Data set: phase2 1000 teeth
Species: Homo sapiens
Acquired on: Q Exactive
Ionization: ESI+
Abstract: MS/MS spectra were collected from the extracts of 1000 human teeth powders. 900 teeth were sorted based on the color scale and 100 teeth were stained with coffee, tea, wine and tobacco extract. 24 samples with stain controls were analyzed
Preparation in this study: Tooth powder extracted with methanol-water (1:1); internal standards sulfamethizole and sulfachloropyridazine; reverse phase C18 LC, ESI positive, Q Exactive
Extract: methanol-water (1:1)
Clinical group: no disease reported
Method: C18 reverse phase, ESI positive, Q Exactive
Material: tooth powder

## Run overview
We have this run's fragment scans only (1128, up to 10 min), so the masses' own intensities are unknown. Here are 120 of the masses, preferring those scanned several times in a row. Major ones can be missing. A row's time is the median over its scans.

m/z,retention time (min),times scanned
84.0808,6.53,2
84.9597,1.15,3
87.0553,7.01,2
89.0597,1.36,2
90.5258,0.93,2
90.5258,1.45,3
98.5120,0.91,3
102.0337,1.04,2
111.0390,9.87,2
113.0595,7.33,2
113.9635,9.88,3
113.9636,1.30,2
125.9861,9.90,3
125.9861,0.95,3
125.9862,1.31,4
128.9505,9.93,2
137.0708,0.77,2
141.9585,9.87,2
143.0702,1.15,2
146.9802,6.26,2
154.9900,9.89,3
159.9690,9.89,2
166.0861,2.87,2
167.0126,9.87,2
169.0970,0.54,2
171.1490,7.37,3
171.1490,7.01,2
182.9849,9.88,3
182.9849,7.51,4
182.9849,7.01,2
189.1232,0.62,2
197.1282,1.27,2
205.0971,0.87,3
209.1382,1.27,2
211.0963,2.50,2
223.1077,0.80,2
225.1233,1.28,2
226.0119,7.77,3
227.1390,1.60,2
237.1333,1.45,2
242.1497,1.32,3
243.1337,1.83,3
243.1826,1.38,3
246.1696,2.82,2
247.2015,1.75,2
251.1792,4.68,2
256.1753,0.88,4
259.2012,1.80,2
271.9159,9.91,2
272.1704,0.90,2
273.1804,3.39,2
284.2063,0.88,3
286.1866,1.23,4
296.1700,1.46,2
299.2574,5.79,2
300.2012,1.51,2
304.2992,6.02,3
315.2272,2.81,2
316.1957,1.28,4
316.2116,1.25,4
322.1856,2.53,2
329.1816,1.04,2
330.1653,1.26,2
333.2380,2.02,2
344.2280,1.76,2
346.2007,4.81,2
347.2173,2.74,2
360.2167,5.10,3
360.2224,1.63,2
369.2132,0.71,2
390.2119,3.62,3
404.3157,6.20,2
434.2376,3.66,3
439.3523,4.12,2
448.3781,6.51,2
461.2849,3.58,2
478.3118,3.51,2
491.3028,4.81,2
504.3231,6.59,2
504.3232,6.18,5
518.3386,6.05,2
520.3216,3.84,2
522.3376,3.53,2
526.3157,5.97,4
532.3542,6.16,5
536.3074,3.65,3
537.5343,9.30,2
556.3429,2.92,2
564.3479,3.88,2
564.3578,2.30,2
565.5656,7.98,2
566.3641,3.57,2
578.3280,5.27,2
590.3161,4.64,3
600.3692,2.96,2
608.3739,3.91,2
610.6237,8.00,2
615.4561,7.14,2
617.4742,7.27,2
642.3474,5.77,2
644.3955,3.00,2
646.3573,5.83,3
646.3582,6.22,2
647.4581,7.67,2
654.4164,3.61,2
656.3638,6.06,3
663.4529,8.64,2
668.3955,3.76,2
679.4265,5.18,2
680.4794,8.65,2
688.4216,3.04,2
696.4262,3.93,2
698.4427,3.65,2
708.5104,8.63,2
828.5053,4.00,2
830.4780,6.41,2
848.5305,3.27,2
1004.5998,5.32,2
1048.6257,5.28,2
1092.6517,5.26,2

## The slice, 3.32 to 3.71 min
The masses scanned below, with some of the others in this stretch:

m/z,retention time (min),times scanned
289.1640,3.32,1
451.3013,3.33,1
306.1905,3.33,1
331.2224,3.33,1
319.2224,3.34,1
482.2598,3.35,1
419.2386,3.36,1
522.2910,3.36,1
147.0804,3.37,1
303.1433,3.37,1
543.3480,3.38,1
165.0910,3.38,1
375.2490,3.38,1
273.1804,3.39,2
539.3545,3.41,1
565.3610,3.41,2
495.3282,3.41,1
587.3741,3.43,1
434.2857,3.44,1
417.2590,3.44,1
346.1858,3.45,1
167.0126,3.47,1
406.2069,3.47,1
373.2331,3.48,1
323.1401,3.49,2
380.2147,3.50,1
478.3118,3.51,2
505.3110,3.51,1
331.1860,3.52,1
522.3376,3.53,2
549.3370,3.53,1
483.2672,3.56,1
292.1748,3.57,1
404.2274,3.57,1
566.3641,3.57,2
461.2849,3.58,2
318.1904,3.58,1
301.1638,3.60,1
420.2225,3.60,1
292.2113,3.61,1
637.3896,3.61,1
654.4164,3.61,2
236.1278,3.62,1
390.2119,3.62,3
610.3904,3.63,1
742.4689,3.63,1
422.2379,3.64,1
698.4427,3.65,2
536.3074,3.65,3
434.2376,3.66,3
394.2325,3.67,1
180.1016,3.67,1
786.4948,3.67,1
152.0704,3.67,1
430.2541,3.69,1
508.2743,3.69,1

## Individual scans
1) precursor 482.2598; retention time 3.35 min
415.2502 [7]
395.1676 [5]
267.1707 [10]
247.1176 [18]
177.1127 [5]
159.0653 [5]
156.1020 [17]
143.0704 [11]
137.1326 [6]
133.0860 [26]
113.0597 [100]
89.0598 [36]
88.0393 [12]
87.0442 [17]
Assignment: Low-mass fragments fit 159.0653 C7H11O4+, 156.1020 C8H14NO2+, 143.0704 C7H11O3+, 137.1326 C10H17+, 133.0860 C6H13O3+, 113.0597 C6H9O2+, 89.0598 C4H9O2+, 88.0393 C3H6NO2+, 87.0442 C4H7O2+. Often a marker: 133.0860 (polyethylene glycol unit), 89.0598 (polyethylene glycol unit); isomers are possible.

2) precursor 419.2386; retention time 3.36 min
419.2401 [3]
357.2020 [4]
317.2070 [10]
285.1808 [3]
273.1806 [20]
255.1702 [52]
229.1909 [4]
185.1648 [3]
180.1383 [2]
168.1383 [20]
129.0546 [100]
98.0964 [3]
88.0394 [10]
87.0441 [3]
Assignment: Ion C19H35N2O8+, likely [M+H]+ of C19H34N2O8; structure open.
Peak formulas, by exact mass: 88.0394 = C3H6NO2+; 129.0546 = C6H9O3+; 168.1383 = C10H18NO+; 229.1909 = C12H25N2O2+; 255.1702 = C13H23N2O3+; 273.1806 = C13H25N2O4+; 317.2070 = C15H29N2O5+; 419.2401 = C19H35N2O8+ precursor

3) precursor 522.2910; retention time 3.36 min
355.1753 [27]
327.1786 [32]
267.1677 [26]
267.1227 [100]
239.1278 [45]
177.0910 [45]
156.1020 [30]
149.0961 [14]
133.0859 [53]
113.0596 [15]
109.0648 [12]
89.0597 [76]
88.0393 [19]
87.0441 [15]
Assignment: Tentative composition C24H44NO11+.
Peak formulas, by exact mass: 87.0441 = C4H7O2+; 89.0597 = C4H9O2+; 109.0648 = C7H9O+; 113.0596 = C6H9O2+; 133.0859 = C6H13O3+; 149.0961 = C10H13O+; 156.1020 = C8H14NO2+; 177.0910 = C11H13O2+; 239.1278 = C13H19O4+; 267.1227 = C14H19O5+

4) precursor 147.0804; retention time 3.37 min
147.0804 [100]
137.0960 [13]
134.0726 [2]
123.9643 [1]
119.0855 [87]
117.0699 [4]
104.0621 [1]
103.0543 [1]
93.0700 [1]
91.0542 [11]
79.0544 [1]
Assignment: Composition C10H11O+; not identified further.
Peak formulas, by exact mass: 91.0542 = C7H7+ loss of C3H4O; 117.0699 = C9H9+ loss of CH2O; 119.0855 = C9H11+ loss of CO; 147.0804 = C10H11O+ precursor

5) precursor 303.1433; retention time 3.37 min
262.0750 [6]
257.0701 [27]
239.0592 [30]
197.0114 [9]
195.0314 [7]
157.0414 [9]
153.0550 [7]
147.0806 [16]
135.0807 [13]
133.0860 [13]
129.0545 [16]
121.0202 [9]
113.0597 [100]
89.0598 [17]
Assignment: Tentative composition C14H23O7+.
Peak formulas, by exact mass: 89.0598 = C4H9O2+; 113.0597 = C6H9O2+; 129.0545 = C6H9O3+; 133.0860 = C6H13O3+; 135.0807 = C9H11O+; 147.0806 = C10H11O+; 153.0550 = C8H9O3+

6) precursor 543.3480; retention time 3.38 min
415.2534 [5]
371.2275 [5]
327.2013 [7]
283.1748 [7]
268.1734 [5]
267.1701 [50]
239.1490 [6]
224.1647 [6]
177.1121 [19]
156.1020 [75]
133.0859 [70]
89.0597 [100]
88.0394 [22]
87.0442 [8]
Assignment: Low-mass fragments fit 156.1020 C8H14NO2+, 133.0859 C6H13O3+, 89.0597 C4H9O2+, 88.0394 C3H6NO2+, 87.0442 C4H7O2+. Often a marker: 133.0859 (polyethylene glycol unit), 89.0597 (polyethylene glycol unit); isomers are possible. Tentative formulas, best first: C24H51N2O11+ 0.12.

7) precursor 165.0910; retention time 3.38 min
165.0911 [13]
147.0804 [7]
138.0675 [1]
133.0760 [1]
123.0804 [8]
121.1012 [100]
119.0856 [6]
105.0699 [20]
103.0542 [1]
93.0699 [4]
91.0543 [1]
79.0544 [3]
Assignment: Composition C10H13O2+; not identified further.
Peak formulas, by exact mass: 105.0699 = C8H9+ loss of C2H4O2; 119.0856 = C9H11+ loss of CH2O2; 121.1012 = C9H13+ loss of CO2; 123.0804 = C8H11O+ loss of C2H2O; 147.0804 = C10H11O+ loss of H2O; 165.0911 = C10H13O2+ precursor

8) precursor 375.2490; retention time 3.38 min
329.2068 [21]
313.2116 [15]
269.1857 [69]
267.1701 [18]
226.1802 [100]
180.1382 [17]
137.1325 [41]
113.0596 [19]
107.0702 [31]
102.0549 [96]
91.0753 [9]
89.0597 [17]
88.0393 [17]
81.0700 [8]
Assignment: Tentative composition C18H35N2O6+.
Peak formulas, by exact mass: 81.0700 = C6H9+; 88.0393 = C3H6NO2+; 89.0597 = C4H9O2+; 91.0753 = C4H11O2+; 102.0549 = C4H8NO2+; 107.0702 = C4H11O3+; 113.0596 = C6H9O2+; 137.1325 = C10H17+; 180.1382 = C11H18NO+; 226.1802 = C13H24NO2+; 269.1857 = C14H25N2O3+; 313.2116 = C16H29N2O4+ loss of C2H6O2; 329.2068 = C16H29N2O5+ loss of C2H6O

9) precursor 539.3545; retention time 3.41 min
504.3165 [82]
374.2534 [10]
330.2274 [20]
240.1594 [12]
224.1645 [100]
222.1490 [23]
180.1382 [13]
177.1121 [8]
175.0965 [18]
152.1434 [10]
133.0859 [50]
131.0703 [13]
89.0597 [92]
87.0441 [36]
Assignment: Precursor loses H2O + NH3 to 504.3165. Low-mass fragments fit 152.1434 C10H18N+, 133.0859 C6H13O3+, 131.0703 C6H11O3+, 89.0597 C4H9O2+, 87.0441 C4H7O2+. Often a marker: 133.0859 (polyethylene glycol unit), 89.0597 (polyethylene glycol unit); isomers are possible. Tentative formulas, best first: C25H51N2O10+ 0.13.

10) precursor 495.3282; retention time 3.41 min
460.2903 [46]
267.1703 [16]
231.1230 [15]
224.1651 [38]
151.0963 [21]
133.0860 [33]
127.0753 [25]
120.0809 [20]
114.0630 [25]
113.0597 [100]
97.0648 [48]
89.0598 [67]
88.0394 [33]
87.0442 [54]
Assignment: Precursor loses H2O + NH3 to 460.2903. Low-mass fragments fit 133.0860 C6H13O3+, 127.0753 C7H11O2+, 120.0809 C8H10N+, 113.0597 C6H9O2+, 97.0648 C6H9O+, 89.0598 C4H9O2+, 88.0394 C3H6NO2+, 87.0442 C4H7O2+. Often a marker: 133.0860 (polyethylene glycol unit), 120.0809 (phenylalanine immonium), 89.0598 (polyethylene glycol unit); isomers are possible.

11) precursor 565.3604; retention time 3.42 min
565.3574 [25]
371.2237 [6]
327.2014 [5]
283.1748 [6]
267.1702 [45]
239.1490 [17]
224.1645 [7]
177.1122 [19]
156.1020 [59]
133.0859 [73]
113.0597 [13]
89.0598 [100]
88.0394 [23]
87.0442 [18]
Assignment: Low-mass fragments fit 156.1020 C8H14NO2+, 133.0859 C6H13O3+, 113.0597 C6H9O2+, 89.0598 C4H9O2+, 88.0394 C3H6NO2+, 87.0442 C4H7O2+. Often a marker: 133.0859 (polyethylene glycol unit), 89.0598 (polyethylene glycol unit); isomers are possible.

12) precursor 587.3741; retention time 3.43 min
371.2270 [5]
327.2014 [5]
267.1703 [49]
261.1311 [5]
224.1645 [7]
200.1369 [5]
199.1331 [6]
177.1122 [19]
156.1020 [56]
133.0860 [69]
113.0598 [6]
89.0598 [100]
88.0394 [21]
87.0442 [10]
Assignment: Low-mass fragments fit 156.1020 C8H14NO2+, 133.0860 C6H13O3+, 113.0598 C6H9O2+, 89.0598 C4H9O2+, 88.0394 C3H6NO2+, 87.0442 C4H7O2+. Often a marker: 133.0860 (polyethylene glycol unit), 89.0598 (polyethylene glycol unit); isomers are possible.

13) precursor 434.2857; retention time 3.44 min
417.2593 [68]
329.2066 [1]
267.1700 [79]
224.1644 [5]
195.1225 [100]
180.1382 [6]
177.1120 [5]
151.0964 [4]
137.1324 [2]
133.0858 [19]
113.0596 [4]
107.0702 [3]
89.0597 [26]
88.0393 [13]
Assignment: The ion is best explained as C20H40N3O7+.
Peak formulas, by exact mass: 88.0393 = C3H6NO2+; 89.0597 = C4H9O2+; 113.0596 = C6H9O2+; 133.0858 = C6H13O3+; 151.0964 = C6H15O4+; 177.1120 = C8H17O4+; 180.1382 = C11H18NO+; 195.1225 = C8H19O5+; 224.1644 = C13H22NO2+; 417.2593 = C20H37N2O7+ loss of NH3

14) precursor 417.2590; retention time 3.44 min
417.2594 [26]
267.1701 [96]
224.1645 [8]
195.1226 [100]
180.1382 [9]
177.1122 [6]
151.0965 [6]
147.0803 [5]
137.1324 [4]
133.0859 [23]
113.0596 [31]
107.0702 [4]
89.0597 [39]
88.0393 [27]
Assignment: Tentative formulas, best first: C20H37N2O7+ 0.73. If C20H37N2O7+: assigned product ions: 267.1701 C14H23N2O3+, 224.1645 C13H22NO2+, 195.1226 C8H19O5+, 180.1382 C11H18NO+, 177.1122 C8H17O4+, 151.0965 C6H15O4+, 147.0803 C10H11O+, 133.0859 C6H13O3+, 113.0596 C6H9O2+, 107.0702 C4H11O3+, 89.0597 C4H9O2+, 88.0393 C3H6NO2+.

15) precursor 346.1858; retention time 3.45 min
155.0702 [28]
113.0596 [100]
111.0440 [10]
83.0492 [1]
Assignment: Ion C16H28NO7+, likely [M+NH4]+ of C16H24O7; structure open.
Peak formulas, by exact mass: 111.0440 = C6H7O2+; 113.0596 = C6H9O2+; 155.0702 = C8H11O3+

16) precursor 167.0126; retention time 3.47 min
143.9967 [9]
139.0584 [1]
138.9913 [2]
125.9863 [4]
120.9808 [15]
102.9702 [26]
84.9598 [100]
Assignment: Reads as inorganic or metal-containing ion.

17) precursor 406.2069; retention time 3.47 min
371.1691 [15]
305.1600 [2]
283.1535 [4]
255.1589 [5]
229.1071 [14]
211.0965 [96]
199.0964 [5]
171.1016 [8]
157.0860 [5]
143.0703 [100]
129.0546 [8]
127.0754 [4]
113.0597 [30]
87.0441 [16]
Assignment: Ion C18H32NO9+, likely [M+NH4]+ of C18H28O9; structure open.
Peak formulas, by exact mass: 87.0441 = C4H7O2+; 113.0597 = C6H9O2+; 127.0754 = C7H11O2+; 129.0546 = C6H9O3+; 143.0703 = C7H11O3+; 157.0860 = C8H13O3+; 171.1016 = C9H15O3+; 199.0964 = C10H15O4+; 211.0965 = C11H15O4+; 229.1071 = C11H17O5+; 255.1589 = C14H23O4+; 283.1535 = C15H23O5+; 371.1691 = C18H27O8+ loss of H2O + NH3

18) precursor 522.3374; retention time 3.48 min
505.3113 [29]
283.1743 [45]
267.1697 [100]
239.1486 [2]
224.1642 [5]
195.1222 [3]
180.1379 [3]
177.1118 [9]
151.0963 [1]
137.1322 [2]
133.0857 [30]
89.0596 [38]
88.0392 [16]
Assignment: Precursor loses NH3 to 505.3113. Tentative formulas, best first: C24H48N3O9+ 0.79. If C24H48N3O9+: peaks explained: 505.3113 C24H45N2O9+, 283.1743 C12H27O7+, 267.1697 C14H23N2O3+, 224.1642 C13H22NO2+, 177.1118 C8H17O4+, 133.0857 C6H13O3+, 89.0596 C4H9O2+, 88.0392 C3H6NO2+.

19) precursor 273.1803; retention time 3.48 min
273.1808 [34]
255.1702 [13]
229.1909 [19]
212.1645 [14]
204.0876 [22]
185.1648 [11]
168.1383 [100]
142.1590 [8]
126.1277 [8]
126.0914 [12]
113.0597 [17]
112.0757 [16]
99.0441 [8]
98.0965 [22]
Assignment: Ion C13H25N2O4+, likely [M+H]+ of C13H24N2O4; structure open.
Peak formulas, by exact mass: 98.0965 = C6H12N+; 99.0441 = C5H7O2+; 112.0757 = C6H10NO+; 113.0597 = C6H9O2+; 126.0914 = C7H12NO+; 126.1277 = C8H16N+; 142.1590 = C9H20N+; 168.1383 = C10H18NO+; 185.1648 = C10H21N2O+ loss of C3H4O3; 212.1645 = C12H22NO2+ loss of CH3NO2; 229.1909 = C12H25N2O2+ loss of CO2; 255.1702 = C13H23N2O3+ loss of H2O; 273.1808 = C13H25N2O4+ precursor

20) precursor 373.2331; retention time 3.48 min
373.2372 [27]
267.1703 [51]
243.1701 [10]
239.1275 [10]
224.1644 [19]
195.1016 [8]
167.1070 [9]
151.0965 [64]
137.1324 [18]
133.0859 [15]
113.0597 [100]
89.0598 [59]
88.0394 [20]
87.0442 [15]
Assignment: Tentative composition C18H33N2O6+.
Peak formulas, by exact mass: 87.0442 = C4H7O2+; 88.0394 = C3H6NO2+; 89.0598 = C4H9O2+; 113.0597 = C6H9O2+; 133.0859 = C6H13O3+; 137.1324 = C10H17+; 151.0965 = C6H15O4+; 167.1070 = C10H15O2+; 195.1016 = C11H15O3+; 224.1644 = C13H22NO2+; 239.1275 = C13H19O4+; 243.1701 = C12H23N2O3+; 267.1703 = C14H23N2O3+; 373.2372 = C18H33N2O6+ precursor

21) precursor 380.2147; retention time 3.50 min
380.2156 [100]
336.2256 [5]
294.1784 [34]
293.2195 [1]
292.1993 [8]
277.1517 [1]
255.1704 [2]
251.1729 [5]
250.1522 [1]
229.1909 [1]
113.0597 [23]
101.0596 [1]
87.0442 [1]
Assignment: Tentative composition C17H31N3NaO5+.
Peak formulas, by exact mass: 113.0597 = C6H9O2+; 251.1729 = C12H24N2NaO2+; 255.1704 = C13H23N2O3+; 292.1993 = C14H27N3NaO2+ loss of C3H4O3; 294.1784 = C13H25N3NaO3+ loss of C4H6O2; 336.2256 = C16H31N3NaO3+ loss of CO2; 380.2156 = C17H31N3NaO5+ precursor

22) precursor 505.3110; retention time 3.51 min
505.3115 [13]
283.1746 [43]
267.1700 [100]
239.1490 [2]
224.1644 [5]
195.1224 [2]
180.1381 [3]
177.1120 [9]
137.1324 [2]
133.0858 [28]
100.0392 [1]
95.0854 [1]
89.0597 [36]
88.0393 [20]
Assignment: Tentative formulas, best first: C24H45N2O9+ 0.70. If C24H45N2O9+: fragments: 283.1746 C12H27O7+, 267.1700 C14H23N2O3+, 224.1644 C13H22NO2+, 177.1120 C8H17O4+, 133.0858 C6H13O3+, 89.0597 C4H9O2+, 88.0393 C3H6NO2+.

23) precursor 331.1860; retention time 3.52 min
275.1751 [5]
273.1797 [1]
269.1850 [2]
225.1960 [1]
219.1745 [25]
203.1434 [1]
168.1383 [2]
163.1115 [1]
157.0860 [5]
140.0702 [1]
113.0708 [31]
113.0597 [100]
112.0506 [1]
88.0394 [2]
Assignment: Tentative composition C15H27N2O6+. Another ion of the same compound would help confirm this.
Peak formulas, by exact mass: 113.0597 = C6H9O2+; 113.0708 = C5H9N2O+; 157.0860 = C8H13O3+

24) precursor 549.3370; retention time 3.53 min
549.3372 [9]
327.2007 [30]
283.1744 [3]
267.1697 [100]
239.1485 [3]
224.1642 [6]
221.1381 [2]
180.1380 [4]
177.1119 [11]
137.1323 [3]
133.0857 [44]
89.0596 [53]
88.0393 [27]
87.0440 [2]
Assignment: Tentative formulas, best first: C26H49N2O10+ 0.54. If C26H49N2O10+: assigned ions: 327.2007 C14H31O8+, 267.1697 C14H23N2O3+, 224.1642 C13H22NO2+, 177.1119 C8H17O4+, 133.0857 C6H13O3+, 89.0596 C4H9O2+, 88.0393 C3H6NO2+.

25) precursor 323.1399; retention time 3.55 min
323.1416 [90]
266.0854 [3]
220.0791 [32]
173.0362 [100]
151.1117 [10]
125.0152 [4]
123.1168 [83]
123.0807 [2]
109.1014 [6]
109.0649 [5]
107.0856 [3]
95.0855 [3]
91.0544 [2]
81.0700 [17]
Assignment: Low-mass fragments fit 151.1117 C10H15O+, 123.1168 C9H15+, 109.1014 C8H13+, 81.0700 C6H9+.

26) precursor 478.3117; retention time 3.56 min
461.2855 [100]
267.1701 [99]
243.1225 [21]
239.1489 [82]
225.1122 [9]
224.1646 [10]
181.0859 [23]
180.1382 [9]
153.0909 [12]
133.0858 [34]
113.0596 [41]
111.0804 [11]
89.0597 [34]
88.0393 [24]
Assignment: Tentative composition C22H44N3O8+. Another ion of the same compound would help confirm this.
Peak formulas, by exact mass: 88.0393 = C3H6NO2+; 89.0597 = C4H9O2+; 111.0804 = C7H11O+; 113.0596 = C6H9O2+; 133.0858 = C6H13O3+; 153.0909 = C9H13O2+; 180.1382 = C11H18NO+; 181.0859 = C10H13O3+; 224.1646 = C13H22NO2+; 225.1122 = C12H17O4+; 239.1489 = C10H23O6+; 243.1225 = C12H19O5+; 461.2855 = C22H41N2O8+ loss of NH3

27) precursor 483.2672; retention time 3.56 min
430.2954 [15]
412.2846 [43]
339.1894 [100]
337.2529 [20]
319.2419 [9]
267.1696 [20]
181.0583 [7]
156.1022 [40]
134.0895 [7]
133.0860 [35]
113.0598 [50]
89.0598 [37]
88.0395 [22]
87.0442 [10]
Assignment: Ion C22H40N2NaO8+, likely [M+Na]+ of C22H40N2O8; structure open. A better scan would help confirm this.
Peak formulas, by exact mass: 87.0442 = C4H7O2+; 88.0395 = C3H6NO2+; 89.0598 = C4H9O2+; 113.0598 = C6H9O2+; 133.0860 = C6H13O3+; 156.1022 = C8H14NO2+; 181.0583 = C6H10N2NaO3+; 267.1696 = C14H23N2O3+; 339.1894 = C15H28N2NaO5+

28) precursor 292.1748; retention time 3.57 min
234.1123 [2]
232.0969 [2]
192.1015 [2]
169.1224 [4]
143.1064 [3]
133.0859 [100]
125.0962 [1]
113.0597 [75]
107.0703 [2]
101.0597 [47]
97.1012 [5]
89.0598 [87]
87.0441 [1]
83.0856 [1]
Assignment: Tentative composition C13H26NO6+.
Peak formulas, by exact mass: 89.0598 = C4H9O2+; 97.1012 = C7H13+; 101.0597 = C5H9O2+; 113.0597 = C6H9O2+; 133.0859 = C6H13O3+

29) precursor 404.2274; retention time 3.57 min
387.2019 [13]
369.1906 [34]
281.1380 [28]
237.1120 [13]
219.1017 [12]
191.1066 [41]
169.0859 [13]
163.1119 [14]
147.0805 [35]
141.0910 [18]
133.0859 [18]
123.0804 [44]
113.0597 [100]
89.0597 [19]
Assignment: Ion C19H34NO8+, likely [M+NH4]+ of C19H30O8; structure open.
Peak formulas, by exact mass: 89.0597 = C4H9O2+; 113.0597 = C6H9O2+; 123.0804 = C8H11O+; 133.0859 = C6H13O3+; 141.0910 = C8H13O2+; 147.0805 = C10H11O+; 163.1119 = C11H15O+; 169.0859 = C9H13O3+; 191.1066 = C12H15O2+; 219.1017 = C13H15O3+; 369.1906 = C19H29O7+ loss of H2O + NH3; 387.2019 = C19H31O8+ loss of NH3

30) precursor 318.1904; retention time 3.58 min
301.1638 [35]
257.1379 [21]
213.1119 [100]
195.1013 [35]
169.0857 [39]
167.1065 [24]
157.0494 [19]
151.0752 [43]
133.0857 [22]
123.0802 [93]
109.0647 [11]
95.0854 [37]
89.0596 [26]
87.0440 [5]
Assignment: Ion C15H28NO6+, likely [M+NH4]+ of C15H24O6; structure open.
Peak formulas, by exact mass: 87.0440 = C4H7O2+; 89.0596 = C4H9O2+; 95.0854 = C7H11+; 109.0647 = C7H9O+; 123.0802 = C8H11O+; 133.0857 = C6H13O3+; 151.0752 = C9H11O2+; 157.0494 = C7H9O4+; 167.1065 = C10H15O2+; 169.0857 = C9H13O3+; 213.1119 = C11H17O4+; 257.1379 = C13H21O5+ loss of C2H7NO; 301.1638 = C15H25O6+ loss of NH3

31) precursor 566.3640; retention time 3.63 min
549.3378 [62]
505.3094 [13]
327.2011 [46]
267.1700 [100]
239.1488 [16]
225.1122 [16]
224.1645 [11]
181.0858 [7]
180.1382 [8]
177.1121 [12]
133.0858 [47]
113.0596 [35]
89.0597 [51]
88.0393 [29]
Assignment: Precursor loses NH3 to 549.3378. Tentative formulas, best first: C26H52N3O10+ 0.73. If C26H52N3O10+: peaks explained: 549.3378 C26H49N2O10+, 327.2011 C14H31O8+, 267.1700 C14H23N2O3+, 239.1488 C10H23O6+, 225.1122 C12H17O4+, 224.1645 C13H22NO2+, 181.0858 C10H13O3+, 180.1382 C11H18NO+, 177.1121 C8H17O4+, 133.0858 C6H13O3+, 113.0596 C6H9O2+, 89.0597 C4H9O2+, 88.0393 C3H6NO2+.

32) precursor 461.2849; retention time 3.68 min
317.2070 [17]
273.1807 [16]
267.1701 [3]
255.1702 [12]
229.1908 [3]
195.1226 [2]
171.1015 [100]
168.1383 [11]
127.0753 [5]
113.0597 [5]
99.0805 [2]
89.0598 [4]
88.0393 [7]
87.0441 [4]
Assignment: Elutes with scan 27, and together they fit one molecule, C22H40N2O8, as [M+Na]+ there and [M+H]+ here. That would make the ion C22H41N2O8+.
Peak formulas, by exact mass: 88.0393 = C3H6NO2+; 113.0597 = C6H9O2+; 127.0753 = C7H11O2+; 168.1383 = C10H18NO+; 171.1015 = C9H15O3+; 255.1702 = C13H23N2O3+; 273.1807 = C13H25N2O4+; 317.2070 = C15H29N2O5+

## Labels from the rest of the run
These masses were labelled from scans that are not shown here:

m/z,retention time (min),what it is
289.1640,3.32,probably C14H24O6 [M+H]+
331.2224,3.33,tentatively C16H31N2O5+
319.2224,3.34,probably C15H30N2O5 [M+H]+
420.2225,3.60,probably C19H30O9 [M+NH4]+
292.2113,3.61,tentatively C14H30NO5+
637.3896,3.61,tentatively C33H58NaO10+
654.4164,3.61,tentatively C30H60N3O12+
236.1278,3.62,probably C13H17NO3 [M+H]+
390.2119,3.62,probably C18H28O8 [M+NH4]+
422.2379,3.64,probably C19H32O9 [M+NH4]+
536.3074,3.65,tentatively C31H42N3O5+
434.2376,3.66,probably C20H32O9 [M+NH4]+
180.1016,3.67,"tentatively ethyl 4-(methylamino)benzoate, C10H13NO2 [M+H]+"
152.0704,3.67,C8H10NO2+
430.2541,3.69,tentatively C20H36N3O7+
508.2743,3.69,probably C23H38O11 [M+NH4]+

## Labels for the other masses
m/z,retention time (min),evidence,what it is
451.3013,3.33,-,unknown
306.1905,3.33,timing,probably [M+NH4]+ of the molecule that gives 289.1640 (C14H24O6)
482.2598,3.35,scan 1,unknown
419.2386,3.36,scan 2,probably C19H34N2O8 [M+H]+
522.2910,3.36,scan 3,tentatively C24H44NO11+
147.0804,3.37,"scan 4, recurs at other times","C10H11O+ (perhaps background, or a peak's tail)"
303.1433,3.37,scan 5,tentatively C14H23O7+
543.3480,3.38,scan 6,unknown
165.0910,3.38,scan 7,C10H13O2+
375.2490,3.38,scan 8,tentatively C18H35N2O6+
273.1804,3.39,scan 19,probably C13H24N2O4 [M+H]+
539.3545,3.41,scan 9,unknown
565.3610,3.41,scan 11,unknown
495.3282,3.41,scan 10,unknown
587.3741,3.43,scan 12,unknown
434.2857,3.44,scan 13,C20H40N3O7+
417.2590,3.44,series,"probably an ethoxylated polymer, in a series 44.026 Da apart in neutral mass"
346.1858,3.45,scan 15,probably C16H24O7 [M+NH4]+
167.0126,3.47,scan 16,probably an inorganic or metal-containing ion
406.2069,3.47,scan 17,probably C18H28O9 [M+NH4]+
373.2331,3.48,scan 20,tentatively C18H33N2O6+
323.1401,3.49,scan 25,unknown
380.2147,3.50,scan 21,tentatively C17H31N3NaO5+
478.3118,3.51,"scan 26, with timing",probably [M+NH4]+ of the molecule that gives 461.2849 (C22H40N2O8)
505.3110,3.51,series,"probably an ethoxylated polymer, in a series 44.026 Da apart in neutral mass"
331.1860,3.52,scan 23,tentatively C15H27N2O6+
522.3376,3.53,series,"probably an ethoxylated polymer, in a series 44.026 Da apart in neutral mass"
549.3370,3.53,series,"probably an ethoxylated polymer, in a series 44.026 Da apart in neutral mass"
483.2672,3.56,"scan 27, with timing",probably [M+Na]+ of the molecule that gives 461.2849 (C22H40N2O8)
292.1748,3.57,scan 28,tentatively C13H26NO6+
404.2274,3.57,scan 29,probably C19H30O8 [M+NH4]+
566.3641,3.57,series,"probably an ethoxylated polymer, in a series 44.026 Da apart in neutral mass"
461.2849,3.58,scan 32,probably C22H40N2O8 [M+H]+
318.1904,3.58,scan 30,probably C15H24O6 [M+NH4]+
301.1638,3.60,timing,probably [M+H]+ of the molecule that gives 318.1904 (C15H24O6)
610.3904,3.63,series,"probably an ethoxylated polymer, in a series 44.026 Da apart in neutral mass"
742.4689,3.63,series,"probably an ethoxylated polymer, in a series 44.026 Da apart in neutral mass"
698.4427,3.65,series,"probably an ethoxylated polymer, in a series 44.026 Da apart in neutral mass"
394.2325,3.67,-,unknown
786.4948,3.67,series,"probably an ethoxylated polymer, in a series 44.026 Da apart in neutral mass"

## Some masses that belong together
- At 3.32 min, 2 masses probably come from one molecule, C14H24O6: 289.1640 [M+H]+ and 306.1905 [M+NH4]+.
- At 3.58 min, 3 masses probably come from one molecule, C22H40N2O8: 461.2849 [M+H]+, 483.2672 [M+Na]+ and 478.3118 [M+NH4]+.
- At 3.58 min, 2 masses probably come from one molecule, C15H24O6: 318.1904 [M+NH4]+ and 301.1638 [M+H]+.